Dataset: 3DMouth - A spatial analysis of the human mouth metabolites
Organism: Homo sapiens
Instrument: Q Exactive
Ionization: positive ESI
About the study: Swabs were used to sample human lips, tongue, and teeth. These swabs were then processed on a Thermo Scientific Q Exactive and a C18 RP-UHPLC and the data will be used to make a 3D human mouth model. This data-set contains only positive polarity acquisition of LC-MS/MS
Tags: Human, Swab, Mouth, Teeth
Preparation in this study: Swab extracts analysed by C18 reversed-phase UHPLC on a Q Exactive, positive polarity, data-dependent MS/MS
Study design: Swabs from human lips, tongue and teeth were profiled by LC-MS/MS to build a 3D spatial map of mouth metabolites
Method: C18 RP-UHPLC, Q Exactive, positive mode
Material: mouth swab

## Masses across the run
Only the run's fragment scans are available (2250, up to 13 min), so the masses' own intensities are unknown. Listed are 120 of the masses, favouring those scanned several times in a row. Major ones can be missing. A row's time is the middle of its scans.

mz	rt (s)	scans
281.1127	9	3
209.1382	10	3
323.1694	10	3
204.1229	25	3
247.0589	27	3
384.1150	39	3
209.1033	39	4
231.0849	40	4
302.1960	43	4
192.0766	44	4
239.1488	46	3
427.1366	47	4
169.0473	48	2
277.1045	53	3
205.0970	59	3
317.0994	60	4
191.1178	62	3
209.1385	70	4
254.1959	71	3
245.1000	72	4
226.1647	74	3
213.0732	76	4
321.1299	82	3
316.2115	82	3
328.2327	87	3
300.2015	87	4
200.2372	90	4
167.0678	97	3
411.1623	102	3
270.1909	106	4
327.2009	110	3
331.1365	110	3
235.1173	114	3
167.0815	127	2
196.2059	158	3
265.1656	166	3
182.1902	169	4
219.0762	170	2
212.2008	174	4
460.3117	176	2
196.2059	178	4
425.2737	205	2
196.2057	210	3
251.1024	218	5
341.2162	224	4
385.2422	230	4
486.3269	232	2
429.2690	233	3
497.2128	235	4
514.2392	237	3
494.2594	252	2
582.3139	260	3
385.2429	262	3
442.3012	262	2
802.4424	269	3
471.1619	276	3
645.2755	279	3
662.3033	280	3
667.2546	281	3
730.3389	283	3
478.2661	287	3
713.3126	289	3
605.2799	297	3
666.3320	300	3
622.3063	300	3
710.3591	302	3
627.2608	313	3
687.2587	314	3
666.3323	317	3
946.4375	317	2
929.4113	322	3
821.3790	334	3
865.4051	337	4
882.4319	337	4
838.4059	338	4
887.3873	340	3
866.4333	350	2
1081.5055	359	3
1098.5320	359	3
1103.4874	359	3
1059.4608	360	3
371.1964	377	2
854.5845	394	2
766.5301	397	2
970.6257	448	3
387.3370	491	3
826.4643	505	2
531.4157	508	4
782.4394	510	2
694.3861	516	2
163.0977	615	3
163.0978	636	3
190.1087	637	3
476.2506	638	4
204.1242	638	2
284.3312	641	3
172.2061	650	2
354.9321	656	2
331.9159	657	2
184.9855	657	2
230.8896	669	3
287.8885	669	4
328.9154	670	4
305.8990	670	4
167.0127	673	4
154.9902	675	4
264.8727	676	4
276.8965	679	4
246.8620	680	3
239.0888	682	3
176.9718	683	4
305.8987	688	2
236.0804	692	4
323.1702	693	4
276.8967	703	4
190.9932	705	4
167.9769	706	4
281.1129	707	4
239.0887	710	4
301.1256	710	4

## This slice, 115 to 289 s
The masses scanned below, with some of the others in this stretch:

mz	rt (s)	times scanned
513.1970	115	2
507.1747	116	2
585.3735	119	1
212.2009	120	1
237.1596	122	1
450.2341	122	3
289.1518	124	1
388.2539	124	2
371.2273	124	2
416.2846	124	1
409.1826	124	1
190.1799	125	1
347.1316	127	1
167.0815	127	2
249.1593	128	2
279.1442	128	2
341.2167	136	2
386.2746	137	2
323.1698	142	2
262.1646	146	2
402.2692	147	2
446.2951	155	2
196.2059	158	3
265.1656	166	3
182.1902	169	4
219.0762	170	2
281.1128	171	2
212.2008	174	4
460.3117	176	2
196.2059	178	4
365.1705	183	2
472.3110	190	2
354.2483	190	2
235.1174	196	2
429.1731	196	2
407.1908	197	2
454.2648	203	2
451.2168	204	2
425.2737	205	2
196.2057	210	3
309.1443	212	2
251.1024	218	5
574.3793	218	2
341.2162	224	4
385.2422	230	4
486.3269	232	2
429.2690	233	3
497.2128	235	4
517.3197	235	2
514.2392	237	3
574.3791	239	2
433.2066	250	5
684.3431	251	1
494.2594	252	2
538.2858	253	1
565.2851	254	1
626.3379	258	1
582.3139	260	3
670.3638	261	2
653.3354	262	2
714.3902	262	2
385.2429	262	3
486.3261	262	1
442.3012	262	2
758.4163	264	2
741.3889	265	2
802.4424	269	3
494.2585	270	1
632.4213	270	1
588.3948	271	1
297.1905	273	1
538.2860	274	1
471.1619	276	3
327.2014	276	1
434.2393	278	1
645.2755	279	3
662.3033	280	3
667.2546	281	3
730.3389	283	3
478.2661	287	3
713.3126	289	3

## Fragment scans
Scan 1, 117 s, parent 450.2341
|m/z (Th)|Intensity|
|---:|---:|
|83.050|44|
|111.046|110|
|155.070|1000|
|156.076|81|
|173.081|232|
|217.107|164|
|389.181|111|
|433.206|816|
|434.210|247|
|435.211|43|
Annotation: [M+NH4]+ of C20H32O10, probably 1,4,7,14,17,20-hexaoxacyclohexacosane-8,13,21,26-tetrone, O=C1CCCCC(=O)OCCOCCOC(=O)CCCCC(=O)OCCOCCO1.
Structure candidates for C20H32O10 [M+NH4]+, most likely first:
- 0.74 1,4,7,14,17,20-hexaoxacyclohexacosane-8,13,21,26-tetrone, O=C1CCCCC(=O)OCCOCCOC(=O)CCCCC(=O)OCCOCCO1
- 0.26 not listed
Assigned peaks:
- m/z 433.206 C20H33O10+ loss of NH3
- m/z 389.181 C18H29O9+ loss of C2H7NO
- m/z 217.107 C10H17O5+
- m/z 83.050 C5H7O+

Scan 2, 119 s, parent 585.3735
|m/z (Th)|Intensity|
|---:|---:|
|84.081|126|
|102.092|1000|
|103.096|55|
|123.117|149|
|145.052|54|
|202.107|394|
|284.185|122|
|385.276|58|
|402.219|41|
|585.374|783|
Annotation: Tentative composition C30H53N2O9+.
Structure candidates for C30H52N2O9 [M+H]+, most likely first:
- 0.10 CC1(C)CC(OC(=O)CCC(=O)OC2CC(C)(C)N(CCOC(=O)CCC(=O)O)C(C)(C)C2)CC(C)(C)N1CCO (in silico)
- 0.90 not listed
Assigned peaks:
- m/z 585.374 C30H53N2O9+ precursor
- m/z 284.185 C15H26NO4+
- m/z 202.107 C9H16NO4+
- m/z 123.117 C9H15+
- m/z 102.092 C5H12NO+
- m/z 84.081 C5H10N+

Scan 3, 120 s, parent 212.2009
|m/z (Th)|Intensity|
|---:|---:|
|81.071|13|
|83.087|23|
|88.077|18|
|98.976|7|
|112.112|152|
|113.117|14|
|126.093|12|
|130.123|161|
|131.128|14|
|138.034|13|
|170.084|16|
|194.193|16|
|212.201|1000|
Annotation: Tentative composition C13H26NO+. This spectrum alone may not be enough to confirm it.
Structure candidates for C13H25NO [M+H]+, most likely first:
- 0.06 N-cyclohexyl-N-methylcyclohexanamine oxide, C[N+]([O-])(C1CCCCC1)C1CCCCC1 (in silico)
- 0.05 2-[cyclohexyl(methyl)amino]cyclohexan-1-ol, CN(C1CCCCC1)C1CCCCC1O
- 0.89 not listed
Assigned peaks:
- m/z 212.201 C13H26NO+ precursor
- m/z 130.123 C7H16NO+ loss of C6H10
- m/z 112.112 C7H14N+ loss of C6H12O
- m/z 81.071 C6H9+ loss of C7H17NO

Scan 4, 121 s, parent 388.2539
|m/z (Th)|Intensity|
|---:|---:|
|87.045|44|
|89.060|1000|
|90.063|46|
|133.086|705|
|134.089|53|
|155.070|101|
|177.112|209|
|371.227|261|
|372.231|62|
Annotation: [M+NH4]+ of C16H34O9, probably Octaethylene glycol, OCCOCCOCCOCCOCCOCCOCCOCCO. Class: Organooxygen compounds.
Structure candidates for C16H34O9 [M+NH4]+, most likely first:
- 0.90 Octaethylene glycol, OCCOCCOCCOCCOCCOCCOCCOCCO
- 0.10 not listed
Assigned peaks:
- m/z 371.227 C16H35O9+ loss of NH3
- m/z 177.112 C8H17O4+ (*CCOCCOCCOCCO)
- m/z 89.060 C4H9O2+ (*CCOCCO)
- m/z 87.045 C4H7O2+

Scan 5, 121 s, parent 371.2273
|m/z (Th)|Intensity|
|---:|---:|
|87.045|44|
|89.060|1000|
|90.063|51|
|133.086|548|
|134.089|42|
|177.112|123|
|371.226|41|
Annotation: Comes out with scan 4, and the two masses fit one molecule, C16H34O9, as [M+NH4]+ there and [M+H]+ here. C16H34O9, seen as [M+H]+; assigned to Octaethylene glycol, OCCOCCOCCOCCOCCOCCOCCOCCO.
Structure candidates for C16H34O9 [M+H]+, most likely first:
- 0.92 Octaethylene glycol, OCCOCCOCCOCCOCCOCCOCCOCCO
- 0.08 not listed
Assigned peaks:
- m/z 371.226 C16H35O9+ precursor
- m/z 177.112 C8H17O4+ (*CCOCCOCCOCCO)
- m/z 89.060 C4H9O2+ (*CCOCCO)
- m/z 87.045 C4H7O2+

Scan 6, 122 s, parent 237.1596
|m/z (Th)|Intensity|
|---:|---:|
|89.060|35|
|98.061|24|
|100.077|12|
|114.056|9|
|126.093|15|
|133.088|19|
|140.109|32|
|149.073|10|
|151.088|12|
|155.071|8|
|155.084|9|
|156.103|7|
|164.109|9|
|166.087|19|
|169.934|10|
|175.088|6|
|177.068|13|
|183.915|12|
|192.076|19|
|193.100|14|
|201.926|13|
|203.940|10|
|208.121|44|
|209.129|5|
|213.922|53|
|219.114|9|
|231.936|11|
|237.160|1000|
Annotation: Tentative composition C13H21N2O2+. This scan alone may not settle the call.

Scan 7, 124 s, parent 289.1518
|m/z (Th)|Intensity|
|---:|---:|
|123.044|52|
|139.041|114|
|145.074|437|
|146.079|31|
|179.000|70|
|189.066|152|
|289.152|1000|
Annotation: Tentative composition C14H22N2NaO3+. Another ion of the same compound would help confirm this.
Assigned peaks:
- m/z 289.152 C14H22N2NaO3+ precursor
- m/z 145.074 C7H10N2Na+ loss of C7H12O3
- m/z 123.044 C7H7O2+ loss of C7H15N2NaO

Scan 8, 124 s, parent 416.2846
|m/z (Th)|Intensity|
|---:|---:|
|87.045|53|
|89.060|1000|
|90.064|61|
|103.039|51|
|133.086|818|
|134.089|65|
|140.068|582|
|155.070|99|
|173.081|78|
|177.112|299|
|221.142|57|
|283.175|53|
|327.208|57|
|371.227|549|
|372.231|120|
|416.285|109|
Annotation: Likely formula C18H38O9 ([M+NH4]+, ion C18H42NO9+). This scan alone may not settle the call.
Structure candidates for C18H38O9 [M+NH4]+, most likely first:
- 0.30 3,6,9,12,15,18,21,24-octaoxahexacosan-1-ol, CCOCCOCCOCCOCCOCCOCCOCCOCCO
- 0.70 not listed
Assigned peaks:
- m/z 416.285 C18H42NO9+ precursor
- m/z 371.227 C16H35O9+ loss of C2H7N
- m/z 283.175 C12H27O7+ loss of C6H15NO2
- m/z 177.112 C8H17O4+
- m/z 103.039 C4H7O3+
- m/z 89.060 C4H9O2+
- m/z 87.045 C4H7O2+

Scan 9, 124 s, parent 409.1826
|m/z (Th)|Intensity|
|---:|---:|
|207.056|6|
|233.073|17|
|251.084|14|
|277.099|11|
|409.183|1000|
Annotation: Comes out with scan 4, and the two masses fit one molecule, C16H34O9, as [M+NH4]+ there and [M+K]+ here. That would make the ion C16H34KO9+.

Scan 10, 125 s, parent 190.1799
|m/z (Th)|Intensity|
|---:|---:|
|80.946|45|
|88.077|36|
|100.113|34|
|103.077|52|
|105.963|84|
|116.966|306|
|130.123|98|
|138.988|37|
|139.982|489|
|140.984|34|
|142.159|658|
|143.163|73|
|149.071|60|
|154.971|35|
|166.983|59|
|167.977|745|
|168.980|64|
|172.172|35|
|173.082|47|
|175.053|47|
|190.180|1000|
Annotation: Likely formula C10H23NO2 ([M+H]+, ion C10H24NO2+).

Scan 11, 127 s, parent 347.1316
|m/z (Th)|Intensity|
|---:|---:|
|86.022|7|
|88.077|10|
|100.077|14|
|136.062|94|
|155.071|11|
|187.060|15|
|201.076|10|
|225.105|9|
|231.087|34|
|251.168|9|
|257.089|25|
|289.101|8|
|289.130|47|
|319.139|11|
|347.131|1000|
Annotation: Tentative composition C13H24NaO9+.

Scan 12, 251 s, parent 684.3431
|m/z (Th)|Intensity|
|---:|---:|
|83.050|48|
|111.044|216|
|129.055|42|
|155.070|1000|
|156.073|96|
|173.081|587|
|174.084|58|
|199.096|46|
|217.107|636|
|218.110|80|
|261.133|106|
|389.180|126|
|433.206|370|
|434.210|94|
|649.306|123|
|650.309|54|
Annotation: Likely formula C30H50O16 ([M+NH4]+, ion C30H54NO16+). Class: Carboxylic acids and derivatives.
Assigned peaks:
- m/z 649.306 C30H49O15+ loss of H2O + NH3
- m/z 433.206 C20H33O10+
- m/z 389.180 C18H29O9+
- m/z 261.133 C12H21O6+
- m/z 217.107 C10H17O5+
- m/z 199.096 C10H15O4+
- m/z 129.055 C6H9O3+
- m/z 111.044 C6H7O2+
- m/z 83.050 C5H7O+

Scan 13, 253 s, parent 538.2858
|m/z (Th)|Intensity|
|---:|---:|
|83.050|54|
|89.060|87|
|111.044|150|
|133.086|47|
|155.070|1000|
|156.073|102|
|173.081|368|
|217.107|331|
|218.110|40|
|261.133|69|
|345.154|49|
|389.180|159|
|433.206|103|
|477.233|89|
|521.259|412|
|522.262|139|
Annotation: Likely formula C24H40O12 ([M+NH4]+, ion C24H44NO12+).
Assigned peaks:
- m/z 521.259 C24H41O12+ loss of NH3
- m/z 477.233 C22H37O11+ loss of C2H7NO
- m/z 433.206 C20H33O10+ loss of C4H11NO2
- m/z 389.180 C18H29O9+ loss of C6H15NO3
- m/z 345.154 C16H25O8+ loss of C8H19NO4
- m/z 261.133 C12H21O6+
- m/z 217.107 C10H17O5+
- m/z 111.044 C6H7O2+
- m/z 89.060 C4H9O2+
- m/z 83.050 C5H7O+

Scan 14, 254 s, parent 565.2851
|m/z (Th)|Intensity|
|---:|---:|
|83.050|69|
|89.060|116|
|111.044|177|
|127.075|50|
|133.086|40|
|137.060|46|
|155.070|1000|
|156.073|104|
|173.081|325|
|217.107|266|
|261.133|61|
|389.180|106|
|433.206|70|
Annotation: Likely formula C26H44O13 ([M+H]+, ion C26H45O13+).
Assigned peaks:
- m/z 433.206 C20H33O10+ loss of C6H12O3
- m/z 389.180 C18H29O9+ loss of C8H16O4
- m/z 261.133 C12H21O6+
- m/z 217.107 C10H17O5+
- m/z 137.060 C8H9O2+
- m/z 127.075 C7H11O2+
- m/z 111.044 C6H7O2+
- m/z 89.060 C4H9O2+
- m/z 83.050 C5H7O+

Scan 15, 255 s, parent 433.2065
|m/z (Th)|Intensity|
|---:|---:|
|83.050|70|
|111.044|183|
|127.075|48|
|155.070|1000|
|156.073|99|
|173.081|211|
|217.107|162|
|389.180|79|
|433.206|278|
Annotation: The ion is C20H33O10+. May be an in-source fragment.
Assigned peaks:
- m/z 433.206 C20H33O10+ precursor
- m/z 389.180 C18H29O9+ loss of C2H4O
- m/z 217.107 C10H17O5+
- m/z 127.075 C7H11O2+
- m/z 111.044 C6H7O2+
- m/z 83.050 C5H7O+

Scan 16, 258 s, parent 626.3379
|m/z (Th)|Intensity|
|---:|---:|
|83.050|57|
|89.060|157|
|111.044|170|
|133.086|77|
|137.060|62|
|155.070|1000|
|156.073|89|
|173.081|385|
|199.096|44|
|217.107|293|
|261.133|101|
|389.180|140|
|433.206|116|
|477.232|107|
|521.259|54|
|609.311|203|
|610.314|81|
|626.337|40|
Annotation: Likely formula C28H48O14 ([M+NH4]+, ion C28H52NO14+).
Assigned peaks:
- m/z 626.337 C28H52NO14+ precursor
- m/z 609.311 C28H49O14+ loss of NH3
- m/z 521.259 C24H41O12+ loss of C4H11NO2
- m/z 477.232 C22H37O11+ loss of C6H15NO3
- m/z 433.206 C20H33O10+ loss of C8H19NO4
- m/z 389.180 C18H29O9+
- m/z 261.133 C12H21O6+
- m/z 217.107 C10H17O5+
- m/z 199.096 C10H15O4+
- m/z 137.060 C8H9O2+
- m/z 111.044 C6H7O2+
- m/z 89.060 C4H9O2+
- m/z 83.050 C5H7O+

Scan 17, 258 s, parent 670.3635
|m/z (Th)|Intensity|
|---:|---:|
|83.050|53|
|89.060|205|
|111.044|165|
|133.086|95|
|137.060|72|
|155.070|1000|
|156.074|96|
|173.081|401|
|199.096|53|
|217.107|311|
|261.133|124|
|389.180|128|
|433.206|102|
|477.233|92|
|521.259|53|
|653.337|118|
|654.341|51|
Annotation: Likely formula C30H52O15 ([M+NH4]+, ion C30H56NO15+). Class: Carboxylic acids and derivatives.
Assigned peaks:
- m/z 653.337 C30H53O15+ loss of NH3
- m/z 521.259 C24H41O12+ loss of C6H15NO3
- m/z 477.233 C22H37O11+ loss of C8H19NO4
- m/z 433.206 C20H33O10+
- m/z 389.180 C18H29O9+
- m/z 261.133 C12H21O6+
- m/z 217.107 C10H17O5+
- m/z 199.096 C10H15O4+
- m/z 137.060 C8H9O2+
- m/z 111.044 C6H7O2+
- m/z 89.060 C4H9O2+
- m/z 83.050 C5H7O+

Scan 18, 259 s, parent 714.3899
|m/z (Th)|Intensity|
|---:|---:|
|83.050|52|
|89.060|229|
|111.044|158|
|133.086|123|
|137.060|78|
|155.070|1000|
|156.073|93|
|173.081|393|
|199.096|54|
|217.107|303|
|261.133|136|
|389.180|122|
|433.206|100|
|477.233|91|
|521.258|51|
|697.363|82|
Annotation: Likely formula C32H56O16 ([M+NH4]+, ion C32H60NO16+).
Assigned peaks:
- m/z 697.363 C32H57O16+ loss of NH3
- m/z 521.258 C24H41O12+ loss of C8H19NO4
- m/z 477.233 C22H37O11+
- m/z 433.206 C20H33O10+
- m/z 389.180 C18H29O9+
- m/z 261.133 C12H21O6+
- m/z 217.107 C10H17O5+
- m/z 199.096 C10H15O4+
- m/z 137.060 C8H9O2+
- m/z 111.044 C6H7O2+
- m/z 89.060 C4H9O2+
- m/z 83.050 C5H7O+

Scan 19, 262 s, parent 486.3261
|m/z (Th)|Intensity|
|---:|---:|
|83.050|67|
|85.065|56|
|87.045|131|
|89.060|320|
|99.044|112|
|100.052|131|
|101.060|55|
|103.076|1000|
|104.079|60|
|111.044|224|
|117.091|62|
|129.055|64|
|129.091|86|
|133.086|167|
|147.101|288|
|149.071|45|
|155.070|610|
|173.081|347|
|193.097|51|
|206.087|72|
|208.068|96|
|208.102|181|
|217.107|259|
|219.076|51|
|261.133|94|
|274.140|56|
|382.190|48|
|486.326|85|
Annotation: Likely formula C22H44O10 ([M+NH4]+, ion C22H48NO10+).
Assigned peaks:
- m/z 486.326 C22H48NO10+ precursor
- m/z 261.133 C12H21O6+
- m/z 217.107 C10H17O5+
- m/z 147.101 C7H15O3+
- m/z 129.091 C7H13O2+
- m/z 129.055 C6H9O3+
- m/z 117.091 C6H13O2+
- m/z 111.044 C6H7O2+
- m/z 103.076 C5H11O2+
- m/z 101.060 C5H9O2+
- m/z 99.044 C5H7O2+
- m/z 89.060 C4H9O2+
- m/z 87.045 C4H7O2+
- m/z 85.065 C5H9O+
- m/z 83.050 C5H7O+

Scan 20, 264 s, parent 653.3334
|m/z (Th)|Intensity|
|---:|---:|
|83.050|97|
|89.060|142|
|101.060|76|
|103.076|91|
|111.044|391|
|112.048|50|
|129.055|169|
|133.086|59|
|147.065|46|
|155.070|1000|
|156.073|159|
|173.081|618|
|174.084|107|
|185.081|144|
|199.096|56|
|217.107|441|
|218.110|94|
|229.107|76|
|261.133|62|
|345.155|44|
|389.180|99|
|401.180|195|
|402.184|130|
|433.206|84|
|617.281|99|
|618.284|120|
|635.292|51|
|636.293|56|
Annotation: Comes out with scan 17, and the two masses fit one molecule, C30H52O15, as [M+NH4]+ there and [M+H]+ here. That would make the ion C30H53O15+.
Assigned peaks:
- m/z 433.206 C20H33O10+
- m/z 401.180 C19H29O9+
- m/z 389.180 C18H29O9+
- m/z 345.155 C16H25O8+
- m/z 261.133 C12H21O6+
- m/z 229.107 C11H17O5+
- m/z 217.107 C10H17O5+
- m/z 199.096 C10H15O4+
- m/z 185.081 C9H13O4+
- m/z 147.065 C6H11O4+
- m/z 129.055 C6H9O3+
- m/z 111.044 C6H7O2+
- m/z 103.076 C5H11O2+
- m/z 101.060 C5H9O2+
- m/z 89.060 C4H9O2+
- m/z 83.050 C5H7O+

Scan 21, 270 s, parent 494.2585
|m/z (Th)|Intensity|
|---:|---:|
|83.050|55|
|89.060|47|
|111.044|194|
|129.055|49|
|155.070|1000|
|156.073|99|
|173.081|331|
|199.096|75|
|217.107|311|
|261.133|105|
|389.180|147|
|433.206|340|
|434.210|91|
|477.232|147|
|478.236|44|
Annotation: Likely formula C22H36O11 ([M+NH4]+, ion C22H40NO11+). Class: Carboxylic acids and derivatives.
Assigned peaks:
- m/z 477.232 C22H37O11+ loss of NH3
- m/z 433.206 C20H33O10+ loss of C2H7NO
- m/z 389.180 C18H29O9+ loss of C4H11NO2
- m/z 261.133 C12H21O6+
- m/z 217.107 C10H17O5+
- m/z 199.096 C10H15O4+
- m/z 129.055 C6H9O3+
- m/z 111.044 C6H7O2+
- m/z 89.060 C4H9O2+
- m/z 83.050 C5H7O+

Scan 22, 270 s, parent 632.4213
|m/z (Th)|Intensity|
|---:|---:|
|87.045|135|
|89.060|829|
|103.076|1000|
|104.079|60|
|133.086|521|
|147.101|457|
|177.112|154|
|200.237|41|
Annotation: The ion is C29H62NO13+.
Assigned peaks:
- m/z 200.237 C13H30N+
- m/z 177.112 C8H17O4+
- m/z 147.101 C7H15O3+
- m/z 103.076 C5H11O2+
- m/z 89.060 C4H9O2+
- m/z 87.045 C4H7O2+

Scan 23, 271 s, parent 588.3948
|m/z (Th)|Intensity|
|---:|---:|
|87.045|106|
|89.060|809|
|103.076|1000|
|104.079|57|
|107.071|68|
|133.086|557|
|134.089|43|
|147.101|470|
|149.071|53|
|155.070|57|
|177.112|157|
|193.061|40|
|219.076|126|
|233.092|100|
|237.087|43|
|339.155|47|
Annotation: Likely formula C27H54O12 ([M+NH4]+, ion C27H58NO12+).
Assigned peaks:
- m/z 177.112 C8H17O4+
- m/z 147.101 C7H15O3+
- m/z 107.071 C4H11O3+
- m/z 103.076 C5H11O2+
- m/z 89.060 C4H9O2+
- m/z 87.045 C4H7O2+

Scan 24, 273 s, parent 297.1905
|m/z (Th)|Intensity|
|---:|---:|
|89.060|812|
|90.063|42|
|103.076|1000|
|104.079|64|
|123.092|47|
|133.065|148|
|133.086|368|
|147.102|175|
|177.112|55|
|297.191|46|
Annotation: Likely formula C13H28O7 ([M+H]+, ion C13H29O7+).
Structure candidates for C13H28O7 [M+H]+, most likely first:
- 0.55 hexaethylene glycol monomethyl ether, COCCOCCOCCOCCOCCOCCO
- 0.45 not listed
Assigned peaks:
- m/z 297.191 C13H29O7+ precursor
- m/z 177.112 C8H17O4+ loss of C5H12O3
- m/z 147.102 C7H15O3+ loss of C6H14O4
- m/z 133.065 C9H9O+
- m/z 103.076 C5H11O2+ loss of C8H18O5
- m/z 89.060 C4H9O2+

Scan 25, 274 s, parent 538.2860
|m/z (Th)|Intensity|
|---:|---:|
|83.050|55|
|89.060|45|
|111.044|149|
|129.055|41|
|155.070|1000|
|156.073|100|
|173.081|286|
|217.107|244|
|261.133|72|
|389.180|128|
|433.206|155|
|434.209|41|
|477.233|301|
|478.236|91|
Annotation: Likely formula C24H40O12 ([M+NH4]+, ion C24H44NO12+).
Assigned peaks:
- m/z 477.233 C22H37O11+ loss of C2H7NO
- m/z 433.206 C20H33O10+ loss of C4H11NO2
- m/z 389.180 C18H29O9+ loss of C6H15NO3
- m/z 261.133 C12H21O6+
- m/z 217.107 C10H17O5+
- m/z 129.055 C6H9O3+
- m/z 111.044 C6H7O2+
- m/z 89.060 C4H9O2+
- m/z 83.050 C5H7O+

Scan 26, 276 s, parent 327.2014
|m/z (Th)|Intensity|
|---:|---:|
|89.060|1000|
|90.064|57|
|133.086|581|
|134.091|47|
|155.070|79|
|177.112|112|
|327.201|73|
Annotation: heptaethylene glycol, OCCOCCOCCOCCOCCOCCOCCO or a close isomer (C14H30O8, [M+H]+).
Structure candidates for C14H30O8 [M+H]+, most likely first:
- 0.47 heptaethylene glycol, OCCOCCOCCOCCOCCOCCOCCO
- 0.53 not listed
Assigned peaks:
- m/z 327.201 C14H31O8+ precursor
- m/z 177.112 C8H17O4+ loss of C6H14O4
- m/z 89.060 C4H9O2+

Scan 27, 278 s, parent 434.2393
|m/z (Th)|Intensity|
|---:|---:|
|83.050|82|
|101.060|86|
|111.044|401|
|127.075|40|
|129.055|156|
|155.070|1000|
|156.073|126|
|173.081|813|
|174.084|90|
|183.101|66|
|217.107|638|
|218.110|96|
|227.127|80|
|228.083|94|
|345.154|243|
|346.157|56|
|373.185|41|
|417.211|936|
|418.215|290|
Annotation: Likely formula C20H32O9 ([M+NH4]+, ion C20H36NO9+).
Structure candidates for C20H32O9 [M+NH4]+, most likely first:
- 0.15 O=C1CCCCC(=O)OCCOCCOC(=O)CCCCC(=O)OCCCCO1 (in silico)
- 0.85 not listed
Assigned peaks:
- m/z 417.211 C20H33O9+ loss of NH3
- m/z 373.185 C18H29O8+ loss of C2H7NO
- m/z 345.154 C16H25O8+ loss of C4H11NO
- m/z 228.083 C17H10N+
- m/z 227.127 C12H19O4+
- m/z 217.107 C10H17O5+
- m/z 183.101 C10H15O3+
- m/z 129.055 C6H9O3+
- m/z 127.075 C7H11O2+
- m/z 111.044 C6H7O2+
- m/z 101.060 C5H9O2+
- m/z 83.050 C5H7O+

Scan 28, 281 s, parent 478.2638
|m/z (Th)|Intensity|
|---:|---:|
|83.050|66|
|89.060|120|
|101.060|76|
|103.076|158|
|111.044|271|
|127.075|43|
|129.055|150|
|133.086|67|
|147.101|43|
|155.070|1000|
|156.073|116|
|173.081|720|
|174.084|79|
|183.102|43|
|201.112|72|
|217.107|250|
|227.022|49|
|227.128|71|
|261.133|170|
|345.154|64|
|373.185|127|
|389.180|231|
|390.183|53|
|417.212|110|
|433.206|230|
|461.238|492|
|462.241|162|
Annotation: Likely formula C22H36O10 ([M+NH4]+, ion C22H40NO10+).
Assigned peaks:
- m/z 461.238 C22H37O10+ loss of NH3
- m/z 433.206 C20H33O10+ loss of C2H7N
- m/z 417.212 C20H33O9+ loss of C2H7NO
- m/z 389.180 C18H29O9+ loss of C4H11NO
- m/z 373.185 C18H29O8+ loss of C4H11NO2
- m/z 345.154 C16H25O8+ loss of C6H15NO2
- m/z 261.133 C12H21O6+
- m/z 227.128 C12H19O4+
- m/z 217.107 C10H17O5+
- m/z 201.112 C10H17O4+
- m/z 183.102 C10H15O3+
- m/z 147.101 C7H15O3+
- m/z 129.055 C6H9O3+
- m/z 127.075 C7H11O2+
- m/z 111.044 C6H7O2+
- m/z 103.076 C5H11O2+
- m/z 101.060 C5H9O2+
- m/z 89.060 C4H9O2+
- m/z 83.050 C5H7O+

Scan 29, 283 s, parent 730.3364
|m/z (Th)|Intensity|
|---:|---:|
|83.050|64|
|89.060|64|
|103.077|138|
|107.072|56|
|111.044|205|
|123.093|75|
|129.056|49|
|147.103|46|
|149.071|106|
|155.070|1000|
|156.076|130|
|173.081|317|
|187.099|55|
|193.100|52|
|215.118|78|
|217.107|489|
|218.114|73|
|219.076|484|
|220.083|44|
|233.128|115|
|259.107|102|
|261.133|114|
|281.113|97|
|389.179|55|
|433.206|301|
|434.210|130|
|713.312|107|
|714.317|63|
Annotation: Ion C38H45FN7O7+; neutral C38H44FN7O7, RDBE 20; structure open.
Assigned peaks:
- m/z 713.312 C38H42FN6O7+ loss of NH3
- m/z 219.076 C11H11N2O3+
- m/z 218.114 C8H16N3O4+
- m/z 215.118 C13H15N2O+
- m/z 149.071 C8H9N2O+
- m/z 123.093 C4H12FN2O+
- m/z 111.044 C6H7O2+
- m/z 83.050 C5H7O+

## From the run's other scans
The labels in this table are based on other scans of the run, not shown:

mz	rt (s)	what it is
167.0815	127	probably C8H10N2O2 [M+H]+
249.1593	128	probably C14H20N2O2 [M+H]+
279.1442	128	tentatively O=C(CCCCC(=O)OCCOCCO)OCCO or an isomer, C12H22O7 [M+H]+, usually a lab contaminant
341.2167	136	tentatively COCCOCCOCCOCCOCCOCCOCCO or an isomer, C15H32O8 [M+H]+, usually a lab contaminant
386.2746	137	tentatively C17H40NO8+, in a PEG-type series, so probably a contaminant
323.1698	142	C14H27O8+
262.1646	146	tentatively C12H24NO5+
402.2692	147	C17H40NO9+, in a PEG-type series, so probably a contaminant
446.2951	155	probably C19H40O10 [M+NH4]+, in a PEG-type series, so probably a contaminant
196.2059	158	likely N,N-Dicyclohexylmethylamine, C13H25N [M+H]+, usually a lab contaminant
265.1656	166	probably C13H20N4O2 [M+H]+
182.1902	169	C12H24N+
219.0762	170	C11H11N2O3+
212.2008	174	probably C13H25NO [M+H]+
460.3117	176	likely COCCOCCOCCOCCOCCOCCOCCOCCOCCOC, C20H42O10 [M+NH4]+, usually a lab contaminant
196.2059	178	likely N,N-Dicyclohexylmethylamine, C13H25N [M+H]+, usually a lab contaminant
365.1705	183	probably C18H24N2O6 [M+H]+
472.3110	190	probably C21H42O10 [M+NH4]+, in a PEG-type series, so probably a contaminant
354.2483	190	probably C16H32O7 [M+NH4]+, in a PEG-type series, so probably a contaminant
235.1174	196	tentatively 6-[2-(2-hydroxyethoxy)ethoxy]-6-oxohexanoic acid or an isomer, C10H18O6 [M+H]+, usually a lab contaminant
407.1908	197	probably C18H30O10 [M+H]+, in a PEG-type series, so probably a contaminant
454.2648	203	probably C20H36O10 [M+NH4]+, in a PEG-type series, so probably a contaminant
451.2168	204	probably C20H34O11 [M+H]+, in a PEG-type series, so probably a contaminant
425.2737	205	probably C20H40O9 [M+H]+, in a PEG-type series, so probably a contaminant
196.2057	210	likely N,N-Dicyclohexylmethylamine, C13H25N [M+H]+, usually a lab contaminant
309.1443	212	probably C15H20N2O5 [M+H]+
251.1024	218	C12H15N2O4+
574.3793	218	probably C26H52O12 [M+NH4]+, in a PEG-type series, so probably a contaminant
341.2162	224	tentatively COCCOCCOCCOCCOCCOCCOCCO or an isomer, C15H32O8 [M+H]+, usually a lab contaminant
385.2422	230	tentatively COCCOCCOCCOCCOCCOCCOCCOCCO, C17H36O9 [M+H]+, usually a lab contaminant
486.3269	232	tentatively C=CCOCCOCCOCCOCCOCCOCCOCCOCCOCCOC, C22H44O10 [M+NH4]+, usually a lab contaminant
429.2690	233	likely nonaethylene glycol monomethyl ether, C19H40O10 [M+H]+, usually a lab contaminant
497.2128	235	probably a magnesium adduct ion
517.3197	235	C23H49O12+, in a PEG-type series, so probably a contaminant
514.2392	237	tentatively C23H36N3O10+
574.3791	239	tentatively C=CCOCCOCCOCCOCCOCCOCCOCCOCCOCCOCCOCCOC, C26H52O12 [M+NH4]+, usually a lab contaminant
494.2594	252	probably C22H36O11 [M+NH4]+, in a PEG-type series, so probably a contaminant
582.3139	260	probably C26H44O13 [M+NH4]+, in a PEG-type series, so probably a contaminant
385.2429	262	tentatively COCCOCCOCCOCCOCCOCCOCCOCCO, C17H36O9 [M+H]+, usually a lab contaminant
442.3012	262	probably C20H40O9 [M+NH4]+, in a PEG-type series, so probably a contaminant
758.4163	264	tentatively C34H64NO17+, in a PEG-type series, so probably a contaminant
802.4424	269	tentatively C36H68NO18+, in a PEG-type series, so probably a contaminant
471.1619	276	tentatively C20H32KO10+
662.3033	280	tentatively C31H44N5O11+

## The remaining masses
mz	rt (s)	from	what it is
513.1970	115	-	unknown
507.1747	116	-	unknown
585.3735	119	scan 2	tentatively C30H53N2O9+
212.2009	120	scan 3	tentatively C13H26NO+
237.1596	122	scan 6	tentatively C13H21N2O2+
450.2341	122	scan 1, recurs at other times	likely 1,4,7,14,17,20-hexaoxacyclohexacosane-8,13,21,26-tetrone, C20H32O10 [M+NH4]+, usually a lab contaminant (perhaps background, or a peak's tail)
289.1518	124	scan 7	tentatively C14H22N2NaO3+
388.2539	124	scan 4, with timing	probably [M+NH4]+ of the molecule that gives 371.2273 (Octaethylene glycol), usually a lab contaminant
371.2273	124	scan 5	Octaethylene glycol, C16H34O9 [M+H]+, usually a lab contaminant
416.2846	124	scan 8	probably C18H38O9 [M+NH4]+, in a PEG-type series, so probably a contaminant
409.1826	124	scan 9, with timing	probably [M+K]+ of the molecule that gives 371.2273 (Octaethylene glycol), usually a lab contaminant
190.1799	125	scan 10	probably C10H23NO2 [M+H]+
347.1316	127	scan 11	tentatively C13H24NaO9+
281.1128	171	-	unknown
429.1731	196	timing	probably [M+Na]+ of the molecule that gives 407.1908 (C18H30O10), in a PEG-type series, so probably a contaminant
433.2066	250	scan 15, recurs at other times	C20H33O10+ (perhaps background, or a peak's tail)
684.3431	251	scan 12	probably C30H50O16 [M+NH4]+
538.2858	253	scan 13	probably C24H40O12 [M+NH4]+, in a PEG-type series, so probably a contaminant
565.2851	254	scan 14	probably C26H44O13 [M+H]+, in a PEG-type series, so probably a contaminant
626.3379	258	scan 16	probably C28H48O14 [M+NH4]+, in a PEG-type series, so probably a contaminant
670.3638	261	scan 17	probably C30H52O15 [M+NH4]+, in a PEG-type series, so probably a contaminant
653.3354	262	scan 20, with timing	probably [M+H]+ of the molecule that gives 670.3638 (C30H52O15), in a PEG-type series, so probably a contaminant
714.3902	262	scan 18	probably C32H56O16 [M+NH4]+, in a PEG-type series, so probably a contaminant
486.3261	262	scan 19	probably C22H44O10 [M+NH4]+, in a PEG-type series, so probably a contaminant
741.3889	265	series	likely an ethoxylated polymer, in a series 44.026 Da apart in neutral mass
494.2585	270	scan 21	probably C22H36O11 [M+NH4]+, in a PEG-type series, so probably a contaminant
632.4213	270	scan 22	C29H62NO13+, in a PEG-type series, so probably a contaminant
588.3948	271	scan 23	probably C27H54O12 [M+NH4]+, in a PEG-type series, so probably a contaminant
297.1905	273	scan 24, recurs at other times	probably C13H28O7 [M+H]+ (perhaps background, or a peak's tail)
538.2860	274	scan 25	probably C24H40O12 [M+NH4]+, in a PEG-type series, so probably a contaminant
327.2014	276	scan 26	heptaethylene glycol or an isomer, C14H30O8 [M+H]+, usually a lab contaminant
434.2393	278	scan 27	probably C20H32O9 [M+NH4]+
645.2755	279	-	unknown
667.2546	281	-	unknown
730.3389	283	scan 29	C38H45FN7O7+
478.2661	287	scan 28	probably C22H36O10 [M+NH4]+
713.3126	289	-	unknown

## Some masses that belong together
- At 124 s, 3 masses probably come from one molecule, Octaethylene glycol (C16H34O9), usually a lab contaminant: 371.2273 [M+H]+, 388.2539 [M+NH4]+ and 409.1826 [M+K]+.
- At 197 s, 2 masses probably come from one molecule, C18H30O10, in a PEG-type series, so probably a contaminant: 407.1908 [M+H]+ and 429.1731 [M+Na]+.
- At 261 s, 2 masses probably come from one molecule, C30H52O15, in a PEG-type series, so probably a contaminant: 670.3638 [M+NH4]+ and 653.3354 [M+H]+.